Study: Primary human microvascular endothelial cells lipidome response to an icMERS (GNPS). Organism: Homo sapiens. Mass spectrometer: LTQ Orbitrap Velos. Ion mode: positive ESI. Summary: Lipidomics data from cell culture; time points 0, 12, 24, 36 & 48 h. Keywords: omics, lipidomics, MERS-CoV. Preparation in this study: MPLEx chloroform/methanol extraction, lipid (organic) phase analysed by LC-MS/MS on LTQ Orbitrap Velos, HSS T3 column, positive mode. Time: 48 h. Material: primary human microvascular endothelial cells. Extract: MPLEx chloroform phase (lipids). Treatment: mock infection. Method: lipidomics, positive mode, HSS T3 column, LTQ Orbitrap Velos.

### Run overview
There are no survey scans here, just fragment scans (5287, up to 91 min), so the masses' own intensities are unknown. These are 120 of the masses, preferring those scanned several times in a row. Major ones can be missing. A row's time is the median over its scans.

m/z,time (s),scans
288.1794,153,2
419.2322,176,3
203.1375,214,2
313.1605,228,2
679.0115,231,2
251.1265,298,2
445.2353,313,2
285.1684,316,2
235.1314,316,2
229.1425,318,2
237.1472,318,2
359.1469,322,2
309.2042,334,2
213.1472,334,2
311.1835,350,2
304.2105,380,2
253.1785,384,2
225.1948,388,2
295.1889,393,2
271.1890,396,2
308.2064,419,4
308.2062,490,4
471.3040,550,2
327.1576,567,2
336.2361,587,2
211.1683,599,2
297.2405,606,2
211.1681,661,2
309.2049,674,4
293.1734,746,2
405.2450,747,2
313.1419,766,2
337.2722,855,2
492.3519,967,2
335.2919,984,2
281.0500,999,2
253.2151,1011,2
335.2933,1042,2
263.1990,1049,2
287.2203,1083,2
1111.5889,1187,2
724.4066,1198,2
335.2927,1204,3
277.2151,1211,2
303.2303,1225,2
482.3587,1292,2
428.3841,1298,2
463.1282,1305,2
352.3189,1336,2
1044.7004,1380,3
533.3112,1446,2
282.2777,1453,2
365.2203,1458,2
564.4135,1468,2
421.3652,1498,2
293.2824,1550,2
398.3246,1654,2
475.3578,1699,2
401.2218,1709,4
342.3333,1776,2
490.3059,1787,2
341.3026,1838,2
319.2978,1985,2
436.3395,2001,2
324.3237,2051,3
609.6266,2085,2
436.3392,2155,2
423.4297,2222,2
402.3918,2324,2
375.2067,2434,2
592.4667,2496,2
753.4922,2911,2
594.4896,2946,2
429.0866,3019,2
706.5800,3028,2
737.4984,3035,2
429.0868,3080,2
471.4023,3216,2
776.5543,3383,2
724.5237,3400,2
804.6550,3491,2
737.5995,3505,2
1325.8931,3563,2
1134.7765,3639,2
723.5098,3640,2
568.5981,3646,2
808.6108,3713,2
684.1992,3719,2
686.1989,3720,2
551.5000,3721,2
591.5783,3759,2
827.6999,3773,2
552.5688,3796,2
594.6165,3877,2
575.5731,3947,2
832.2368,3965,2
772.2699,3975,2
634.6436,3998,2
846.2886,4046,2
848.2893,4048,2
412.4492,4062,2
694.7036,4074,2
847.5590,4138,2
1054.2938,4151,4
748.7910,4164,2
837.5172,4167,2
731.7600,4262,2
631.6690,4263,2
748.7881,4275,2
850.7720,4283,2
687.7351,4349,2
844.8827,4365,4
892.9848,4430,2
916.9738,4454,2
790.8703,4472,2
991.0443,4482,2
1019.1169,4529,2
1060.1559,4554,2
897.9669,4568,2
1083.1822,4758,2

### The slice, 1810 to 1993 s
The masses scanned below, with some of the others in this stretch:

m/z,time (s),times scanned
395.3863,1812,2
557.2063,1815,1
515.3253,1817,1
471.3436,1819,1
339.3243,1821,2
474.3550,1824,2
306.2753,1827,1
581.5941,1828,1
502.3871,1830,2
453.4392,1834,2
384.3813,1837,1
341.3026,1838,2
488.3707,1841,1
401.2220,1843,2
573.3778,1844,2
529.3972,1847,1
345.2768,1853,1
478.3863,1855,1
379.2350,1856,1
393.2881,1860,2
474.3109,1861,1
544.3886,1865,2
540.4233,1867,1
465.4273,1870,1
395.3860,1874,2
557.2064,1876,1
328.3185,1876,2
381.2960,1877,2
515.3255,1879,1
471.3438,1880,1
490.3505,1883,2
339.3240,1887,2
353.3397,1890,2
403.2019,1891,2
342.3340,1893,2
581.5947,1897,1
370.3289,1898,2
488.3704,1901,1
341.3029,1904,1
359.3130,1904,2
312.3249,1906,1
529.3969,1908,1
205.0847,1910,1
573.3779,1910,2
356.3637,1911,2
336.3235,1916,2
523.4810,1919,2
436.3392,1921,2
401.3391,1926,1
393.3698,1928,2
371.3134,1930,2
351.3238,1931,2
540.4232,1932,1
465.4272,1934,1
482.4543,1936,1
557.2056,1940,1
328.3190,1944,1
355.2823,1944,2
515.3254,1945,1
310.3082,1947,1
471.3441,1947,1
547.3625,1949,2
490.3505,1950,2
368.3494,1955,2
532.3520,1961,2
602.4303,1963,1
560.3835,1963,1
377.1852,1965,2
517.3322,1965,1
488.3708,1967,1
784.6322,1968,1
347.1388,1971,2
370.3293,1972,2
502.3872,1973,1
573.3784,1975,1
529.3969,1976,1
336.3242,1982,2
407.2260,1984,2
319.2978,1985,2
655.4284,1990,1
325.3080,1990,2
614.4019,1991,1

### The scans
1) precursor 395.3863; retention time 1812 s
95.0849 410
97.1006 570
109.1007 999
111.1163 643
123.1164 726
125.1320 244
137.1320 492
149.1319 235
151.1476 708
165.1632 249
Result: Ion C26H51O2+, likely [M+H]+ of C26H50O2; structure open.
Peak formulas, by exact mass:
- m/z 165.1632 C12H21+
- m/z 151.1476 C11H19+
- m/z 149.1319 C11H17+
- m/z 137.1320 C10H17+
- m/z 125.1320 C9H17+
- m/z 123.1164 C9H15+
- m/z 111.1163 C8H15+
- m/z 109.1007 C8H13+
- m/z 97.1006 C7H13+
- m/z 95.0849 C7H11+

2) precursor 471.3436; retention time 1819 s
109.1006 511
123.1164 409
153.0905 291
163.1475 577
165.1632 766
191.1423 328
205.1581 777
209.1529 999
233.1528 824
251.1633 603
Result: Ion C30H47O4+, likely [M+H]+ of C30H46O4; structure open.
Peak formulas, by exact mass:
- m/z 251.1633 C15H23O3+
- m/z 233.1528 C15H21O2+
- m/z 209.1529 C13H21O2+
- m/z 205.1581 C14H21O+
- m/z 191.1423 C13H19O+
- m/z 165.1632 C12H21+
- m/z 163.1475 C12H19+
- m/z 153.0905 C9H13O2+
- m/z 123.1164 C9H15+
- m/z 109.1006 C8H13+

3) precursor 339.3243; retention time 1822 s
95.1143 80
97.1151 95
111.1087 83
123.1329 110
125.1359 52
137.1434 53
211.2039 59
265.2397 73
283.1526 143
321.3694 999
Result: Composition C22H43O2+; not identified further. This scan alone may not settle the call. Some main peaks are unassigned, so the spectrum may be mixed.

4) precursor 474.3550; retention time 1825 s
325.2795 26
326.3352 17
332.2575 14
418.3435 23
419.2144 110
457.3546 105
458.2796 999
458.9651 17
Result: Best ion formula, uncertain: C29H48NO4+. Some main peaks are unassigned, so the spectrum may be mixed.

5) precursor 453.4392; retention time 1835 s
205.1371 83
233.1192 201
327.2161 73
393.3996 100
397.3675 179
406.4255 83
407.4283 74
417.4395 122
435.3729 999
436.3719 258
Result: Composition C28H57N2O2+; not identified further. This scan alone may not settle the call.

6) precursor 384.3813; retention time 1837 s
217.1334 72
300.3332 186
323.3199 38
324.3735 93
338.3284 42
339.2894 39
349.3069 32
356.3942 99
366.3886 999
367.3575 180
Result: Best ion formula, uncertain: C24H50NO2+.

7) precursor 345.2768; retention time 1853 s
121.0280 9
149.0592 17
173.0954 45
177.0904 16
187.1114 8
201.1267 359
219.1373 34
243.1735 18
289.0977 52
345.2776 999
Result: Composition C23H37O2+; not identified further.
Peak formulas, by exact mass:
- m/z 345.2776 C23H37O2+ (precursor)
- m/z 243.1735 C17H23O+
- m/z 219.1373 C14H19O2+
- m/z 201.1267 C14H17O+
- m/z 177.0904 C11H13O2+
- m/z 173.0954 C12H13O+
- m/z 149.0592 C9H9O2+

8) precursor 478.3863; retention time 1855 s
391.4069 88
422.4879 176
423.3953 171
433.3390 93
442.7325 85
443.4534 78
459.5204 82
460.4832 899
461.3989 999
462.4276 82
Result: Best ion formula, uncertain: C29H52NO4+. This scan alone may not settle the call. Some main peaks are unassigned, so the spectrum may be mixed.

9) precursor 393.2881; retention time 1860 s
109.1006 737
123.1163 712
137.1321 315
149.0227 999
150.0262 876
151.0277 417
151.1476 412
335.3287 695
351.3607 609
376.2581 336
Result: Low-mass fragments fit 151.1476 C11H19+, 137.1321 C10H17+, 123.1163 C9H15+, 109.1006 C8H13+.

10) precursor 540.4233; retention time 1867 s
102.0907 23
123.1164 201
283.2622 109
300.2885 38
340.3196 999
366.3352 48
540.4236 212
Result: Composition C31H58NO6+; not identified further. Class: Fatty Acyls.
Peak formulas, by exact mass:
- m/z 540.4236 C31H58NO6+ (precursor)
- m/z 366.3352 C23H44NO2+
- m/z 340.3196 C21H42NO2+
- m/z 283.2622 C18H35O2+
- m/z 123.1164 C9H15+

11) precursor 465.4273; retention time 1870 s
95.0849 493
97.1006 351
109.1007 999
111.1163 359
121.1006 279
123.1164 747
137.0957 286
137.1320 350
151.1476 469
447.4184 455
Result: Composition C30H57O3+; not identified further.
Peak formulas, by exact mass:
- m/z 447.4184 C30H55O2+ loss of H2O
- m/z 151.1476 C11H19+
- m/z 137.1320 C10H17+
- m/z 137.0957 C9H13O+
- m/z 123.1164 C9H15+
- m/z 121.1006 C9H13+
- m/z 111.1163 C8H15+
- m/z 109.1007 C8H13+
- m/z 97.1006 C7H13+
- m/z 95.0849 C7H11+

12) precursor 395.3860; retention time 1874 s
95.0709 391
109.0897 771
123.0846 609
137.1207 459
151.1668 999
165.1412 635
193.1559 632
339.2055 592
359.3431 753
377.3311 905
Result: Composition C26H51O2+; not identified further. This scan alone may not settle the call. Some main peaks are unassigned, so the spectrum may be mixed.

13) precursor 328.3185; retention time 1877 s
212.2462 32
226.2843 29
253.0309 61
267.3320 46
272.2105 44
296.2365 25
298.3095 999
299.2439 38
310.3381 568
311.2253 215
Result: Composition C20H42NO2+; not identified further.
Peak formulas, by exact mass:
- m/z 298.3095 C19H40NO+ loss of CH2O

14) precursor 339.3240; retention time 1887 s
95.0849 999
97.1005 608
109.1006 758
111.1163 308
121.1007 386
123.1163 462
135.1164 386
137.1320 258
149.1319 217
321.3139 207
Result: Tentative: FA 22:1 (C22H42O2, [M+H]+). Belongs to fatty acid.
Peak formulas, by exact mass:
- m/z 321.3139 C22H41O+ loss of H2O
- m/z 149.1319 C11H17+
- m/z 137.1320 C10H17+
- m/z 135.1164 C10H15+
- m/z 123.1163 C9H15+
- m/z 121.1007 C9H13+
- m/z 111.1163 C8H15+
- m/z 109.1006 C8H13+
- m/z 97.1005 C7H13+
- m/z 95.0849 C7H11+

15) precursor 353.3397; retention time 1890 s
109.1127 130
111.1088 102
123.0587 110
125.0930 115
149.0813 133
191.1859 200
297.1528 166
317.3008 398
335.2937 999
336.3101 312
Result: Composition C23H45O2+; not identified further. This scan alone may not settle the call. Some main peaks are unassigned, so the spectrum may be mixed.

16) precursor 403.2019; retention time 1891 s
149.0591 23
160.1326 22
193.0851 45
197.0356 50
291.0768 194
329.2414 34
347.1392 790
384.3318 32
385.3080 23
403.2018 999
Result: Best ion formula, uncertain: C23H32O4P+.
Chance of each structure for C23H31O4P [M+H]+:
- Cc1cc2c(c(C(C)(C)C)c1)OP(=O)(O)Oc1c(cc(C)cc1C(C)(C)C)C2 (0.24)
- not listed (0.76)
Peak formulas, by exact mass:
- m/z 403.2018 C23H32O4P+ (precursor)
- m/z 347.1392 C19H24O4P+ loss of C4H8
- m/z 291.0768 C15H16O4P+
- m/z 197.0356 C9H10O3P+

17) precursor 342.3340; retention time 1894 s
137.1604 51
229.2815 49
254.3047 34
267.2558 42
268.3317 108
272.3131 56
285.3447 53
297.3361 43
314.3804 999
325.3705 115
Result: Best ion formula, uncertain: C21H44NO2+. This scan alone may not settle the call.

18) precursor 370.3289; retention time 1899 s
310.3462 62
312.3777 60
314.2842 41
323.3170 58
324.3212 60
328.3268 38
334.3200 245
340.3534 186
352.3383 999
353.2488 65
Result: Best ion formula, uncertain: C22H44NO3+. Some main peaks are unassigned, so the spectrum may be mixed.

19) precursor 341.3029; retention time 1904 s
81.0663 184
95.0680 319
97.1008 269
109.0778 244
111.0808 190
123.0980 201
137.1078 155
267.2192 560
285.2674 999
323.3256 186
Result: Low-mass fragments fit 111.0808 C7H11O+, 97.1008 C7H13+.

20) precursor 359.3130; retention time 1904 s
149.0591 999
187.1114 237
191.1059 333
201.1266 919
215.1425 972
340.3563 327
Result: Best ion formula, uncertain: C21H43O4+.

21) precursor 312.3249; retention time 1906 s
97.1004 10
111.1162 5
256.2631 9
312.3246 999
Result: Ion C20H42NO+, likely [M+H]+ of C20H41NO; structure open.
Chance of each structure for C20H41NO [M+H]+:
- 20-aminoicos-11-en-1-ol, NCCCCCCCCC=CCCCCCCCCCCO (0.14)
- Icosanamide, CCCCCCCCCCCCCCCCCCCC(N)=O (0.05)
- not listed (0.81)
Peak formulas, by exact mass:
- m/z 312.3246 C20H42NO+ (precursor)
- m/z 256.2631 C16H34NO+ loss of C4H8
- m/z 111.1162 C8H15+
- m/z 97.1004 C7H13+

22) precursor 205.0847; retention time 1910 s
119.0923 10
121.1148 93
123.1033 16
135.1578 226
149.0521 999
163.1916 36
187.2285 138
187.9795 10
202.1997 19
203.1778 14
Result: Best ion formula, uncertain: C12H13O3+. This scan alone may not settle the call. Some main peaks are unassigned, so the spectrum may be mixed.

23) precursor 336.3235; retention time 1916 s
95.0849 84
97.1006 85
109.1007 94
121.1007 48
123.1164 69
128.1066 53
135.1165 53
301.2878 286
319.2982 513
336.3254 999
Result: Tentatively the lipid FA 22:2 amide (C22H41NO, [M+H]+).
Peak formulas, by exact mass:
- m/z 336.3254 C22H42NO+ (precursor)
- m/z 319.2982 C22H39O+ loss of NH3
- m/z 301.2878 C22H37+ loss of H2O + NH3
- m/z 135.1165 C10H15+
- m/z 128.1066 C7H14NO+
- m/z 123.1164 C9H15+
- m/z 121.1007 C9H13+
- m/z 109.1007 C8H13+
- m/z 97.1006 C7H13+
- m/z 95.0849 C7H11+

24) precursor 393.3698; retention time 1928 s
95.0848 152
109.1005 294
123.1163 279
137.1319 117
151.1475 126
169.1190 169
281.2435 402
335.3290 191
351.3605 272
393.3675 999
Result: Mass differences fit C2H2O to 351.3605. Low-mass fragments fit 151.1475 C11H19+, 137.1319 C10H17+, 123.1163 C9H15+, 109.1005 C8H13+, 95.0848 C7H11+.

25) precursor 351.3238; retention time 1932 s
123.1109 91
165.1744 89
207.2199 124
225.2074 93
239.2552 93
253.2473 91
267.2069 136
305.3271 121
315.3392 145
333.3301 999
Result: Composition C23H43O2+; not identified further. This scan alone may not settle the call. Some main peaks are unassigned, so the spectrum may be mixed.

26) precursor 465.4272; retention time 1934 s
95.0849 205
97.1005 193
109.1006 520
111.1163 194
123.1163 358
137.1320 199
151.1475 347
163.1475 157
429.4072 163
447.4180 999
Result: Composition C30H57O3+; not identified further.
Peak formulas, by exact mass:
- m/z 447.4180 C30H55O2+ loss of H2O
- m/z 429.4072 C30H53O+ loss of 2 H2O
- m/z 163.1475 C12H19+
- m/z 151.1475 C11H19+
- m/z 137.1320 C10H17+
- m/z 123.1163 C9H15+
- m/z 111.1163 C8H15+
- m/z 109.1006 C8H13+
- m/z 97.1005 C7H13+
- m/z 95.0849 C7H11+

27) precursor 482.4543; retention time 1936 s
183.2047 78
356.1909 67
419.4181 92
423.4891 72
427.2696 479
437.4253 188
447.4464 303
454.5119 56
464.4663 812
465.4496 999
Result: Best ion formula, uncertain: C30H60NO3+. Another ion of the same compound would help confirm this.

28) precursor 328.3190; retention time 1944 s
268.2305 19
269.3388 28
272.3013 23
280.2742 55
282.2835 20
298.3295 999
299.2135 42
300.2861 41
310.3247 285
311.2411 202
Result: Best ion formula, uncertain: C20H42NO2+.

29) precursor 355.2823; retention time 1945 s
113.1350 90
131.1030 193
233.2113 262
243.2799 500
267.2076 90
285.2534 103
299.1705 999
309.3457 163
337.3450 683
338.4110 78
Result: Best ion formula, uncertain: C21H39O4+.

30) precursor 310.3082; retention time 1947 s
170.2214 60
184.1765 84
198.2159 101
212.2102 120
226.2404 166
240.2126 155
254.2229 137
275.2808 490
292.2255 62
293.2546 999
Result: Best ion formula, uncertain: C20H40NO+. This scan alone may not settle the call. Some main peaks are unassigned, so the spectrum may be mixed.

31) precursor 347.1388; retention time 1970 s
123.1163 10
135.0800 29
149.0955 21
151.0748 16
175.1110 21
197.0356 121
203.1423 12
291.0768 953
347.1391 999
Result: Mass differences fit C4H8 to 291.0768. Ranked ion formulas (unconfirmed): C19H24O4P+ 0.82; C20H24ClO3+ 0.14. The first would be C19H23O4P as [M+H]+. If C19H24O4P+: fragments: 291.0768 C15H16O4P+, 197.0356 C9H10O3P+.

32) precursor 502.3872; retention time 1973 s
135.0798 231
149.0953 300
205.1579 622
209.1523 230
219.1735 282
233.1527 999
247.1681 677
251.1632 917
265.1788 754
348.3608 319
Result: Ranked ion formulas (unconfirmed): C31H52NO4+ 0.89. If C31H52NO4+: fragment formulas: 348.3608 C24H46N+, 265.1788 C16H25O3+, 251.1632 C15H23O3+, 247.1681 C16H23O2+, 233.1527 C15H21O2+, 219.1735 C15H23O+, 209.1523 C13H21O2+, 205.1579 C14H21O+, 149.0953 C10H13O+, 135.0798 C9H11O+.

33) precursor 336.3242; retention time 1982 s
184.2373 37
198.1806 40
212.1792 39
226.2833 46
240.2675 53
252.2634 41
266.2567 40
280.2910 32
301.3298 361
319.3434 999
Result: Composition C22H42NO+; not identified further. This scan alone may not settle the call. Some main peaks are unassigned, so the spectrum may be mixed.

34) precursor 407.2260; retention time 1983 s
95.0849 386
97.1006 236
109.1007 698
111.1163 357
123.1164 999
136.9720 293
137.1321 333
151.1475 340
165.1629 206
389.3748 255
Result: Ion C20H39O4S2+, likely [M+H]+ of C20H38O4S2; structure open.
Peak formulas, by exact mass:
- m/z 165.1629 C12H21+
- m/z 151.1475 C11H19+
- m/z 137.1321 C10H17+
- m/z 136.9720 C3H5O2S2+
- m/z 123.1164 C9H15+
- m/z 111.1163 C8H15+
- m/z 109.1007 C8H13+
- m/z 97.1006 C7H13+
- m/z 95.0849 C7H11+

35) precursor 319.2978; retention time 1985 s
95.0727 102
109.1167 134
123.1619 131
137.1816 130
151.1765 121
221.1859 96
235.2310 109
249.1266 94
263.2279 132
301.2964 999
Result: Composition C22H39O+; not identified further. This scan alone may not settle the call. Some main peaks are unassigned, so the spectrum may be mixed.

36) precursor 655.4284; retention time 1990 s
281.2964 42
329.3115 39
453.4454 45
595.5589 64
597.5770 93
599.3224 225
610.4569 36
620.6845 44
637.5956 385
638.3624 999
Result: Best ion formula, uncertain: C38H59N2O7+. Another ion of the same compound would help confirm this. Some main peaks are unassigned, so the spectrum may be mixed.

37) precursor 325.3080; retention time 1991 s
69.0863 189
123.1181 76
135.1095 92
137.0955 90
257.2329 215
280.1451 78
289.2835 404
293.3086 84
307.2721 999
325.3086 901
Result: Composition C21H41O2+; not identified further. This scan alone may not settle the call.

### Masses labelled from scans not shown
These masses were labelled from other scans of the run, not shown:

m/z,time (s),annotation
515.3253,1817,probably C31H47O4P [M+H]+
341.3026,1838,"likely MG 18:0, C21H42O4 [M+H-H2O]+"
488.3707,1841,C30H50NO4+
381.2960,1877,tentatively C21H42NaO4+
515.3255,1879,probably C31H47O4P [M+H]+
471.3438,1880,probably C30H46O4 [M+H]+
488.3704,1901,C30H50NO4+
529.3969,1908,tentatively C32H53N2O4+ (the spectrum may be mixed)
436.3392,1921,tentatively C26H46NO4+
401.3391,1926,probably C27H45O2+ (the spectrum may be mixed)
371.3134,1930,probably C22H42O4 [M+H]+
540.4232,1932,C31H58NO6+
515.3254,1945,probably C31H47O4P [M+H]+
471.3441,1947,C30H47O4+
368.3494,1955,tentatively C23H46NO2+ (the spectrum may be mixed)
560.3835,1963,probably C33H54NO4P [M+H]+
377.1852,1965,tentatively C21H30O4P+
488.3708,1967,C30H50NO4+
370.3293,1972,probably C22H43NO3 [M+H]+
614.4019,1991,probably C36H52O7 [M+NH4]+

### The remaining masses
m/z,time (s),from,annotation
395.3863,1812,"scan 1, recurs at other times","probably C26H50O2 [M+H]+ (perhaps background, or a peak's tail)"
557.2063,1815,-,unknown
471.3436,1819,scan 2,probably C30H46O4 [M+H]+
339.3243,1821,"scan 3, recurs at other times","probably C22H43O2+ (the spectrum may be mixed) (perhaps background, or a peak's tail)"
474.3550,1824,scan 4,tentatively C29H48NO4+ (the spectrum may be mixed)
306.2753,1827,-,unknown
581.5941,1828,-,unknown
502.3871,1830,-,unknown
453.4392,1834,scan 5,probably C28H57N2O2+
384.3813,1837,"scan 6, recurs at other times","tentatively C24H50NO2+ (perhaps background, or a peak's tail)"
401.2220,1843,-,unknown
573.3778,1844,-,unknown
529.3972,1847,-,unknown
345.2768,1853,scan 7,C23H37O2+
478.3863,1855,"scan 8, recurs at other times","tentatively C29H52NO4+ (the spectrum may be mixed) (perhaps background, or a peak's tail)"
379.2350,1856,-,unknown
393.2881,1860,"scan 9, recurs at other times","unknown (perhaps background, or a peak's tail)"
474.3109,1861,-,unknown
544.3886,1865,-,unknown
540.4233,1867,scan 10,C31H58NO6+
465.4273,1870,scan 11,C30H57O3+
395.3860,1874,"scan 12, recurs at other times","probably C26H51O2+ (the spectrum may be mixed) (perhaps background, or a peak's tail)"
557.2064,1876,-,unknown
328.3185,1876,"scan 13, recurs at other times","C20H42NO2+ (perhaps background, or a peak's tail)"
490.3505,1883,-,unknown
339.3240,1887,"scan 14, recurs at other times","tentatively FA 22:1 or an isomer, C22H42O2 [M+H]+ (perhaps background, or a peak's tail)"
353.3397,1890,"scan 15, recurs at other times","probably C23H45O2+ (the spectrum may be mixed) (perhaps background, or a peak's tail)"
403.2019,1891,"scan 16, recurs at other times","tentatively C23H32O4P+ (perhaps background, or a peak's tail)"
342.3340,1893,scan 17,tentatively C21H44NO2+
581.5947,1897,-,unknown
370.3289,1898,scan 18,tentatively C22H44NO3+ (the spectrum may be mixed)
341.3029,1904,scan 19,unknown
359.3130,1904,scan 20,tentatively C21H43O4+
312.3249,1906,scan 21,probably C20H41NO [M+H]+
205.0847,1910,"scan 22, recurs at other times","tentatively C12H13O3+ (the spectrum may be mixed) (perhaps background, or a peak's tail)"
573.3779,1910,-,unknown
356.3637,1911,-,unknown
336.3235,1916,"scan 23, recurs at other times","tentatively FA 22:2 amide, C22H41NO [M+H]+, usually a lab contaminant (perhaps background, or a peak's tail)"
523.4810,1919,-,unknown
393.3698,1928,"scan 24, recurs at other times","unknown (perhaps background, or a peak's tail)"
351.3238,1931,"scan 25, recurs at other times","probably C23H43O2+ (the spectrum may be mixed) (perhaps background, or a peak's tail)"
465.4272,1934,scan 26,C30H57O3+
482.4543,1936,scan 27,tentatively C30H60NO3+
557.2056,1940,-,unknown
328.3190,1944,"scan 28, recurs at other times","tentatively C20H42NO2+ (perhaps background, or a peak's tail)"
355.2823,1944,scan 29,tentatively C21H39O4+
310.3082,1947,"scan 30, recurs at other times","tentatively C20H40NO+ (the spectrum may be mixed) (perhaps background, or a peak's tail)"
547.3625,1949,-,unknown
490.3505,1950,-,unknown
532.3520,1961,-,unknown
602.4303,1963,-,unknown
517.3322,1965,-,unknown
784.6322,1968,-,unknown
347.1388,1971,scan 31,unknown
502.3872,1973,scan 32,unknown
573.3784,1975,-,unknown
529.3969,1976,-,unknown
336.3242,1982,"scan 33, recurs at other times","probably C22H42NO+ (the spectrum may be mixed) (perhaps background, or a peak's tail)"
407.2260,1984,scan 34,probably C20H38O4S2 [M+H]+
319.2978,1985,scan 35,probably C22H39O+ (the spectrum may be mixed)
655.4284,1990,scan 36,tentatively C38H59N2O7+ (the spectrum may be mixed)
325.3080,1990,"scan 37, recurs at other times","probably C21H41O2+ (perhaps background, or a peak's tail)"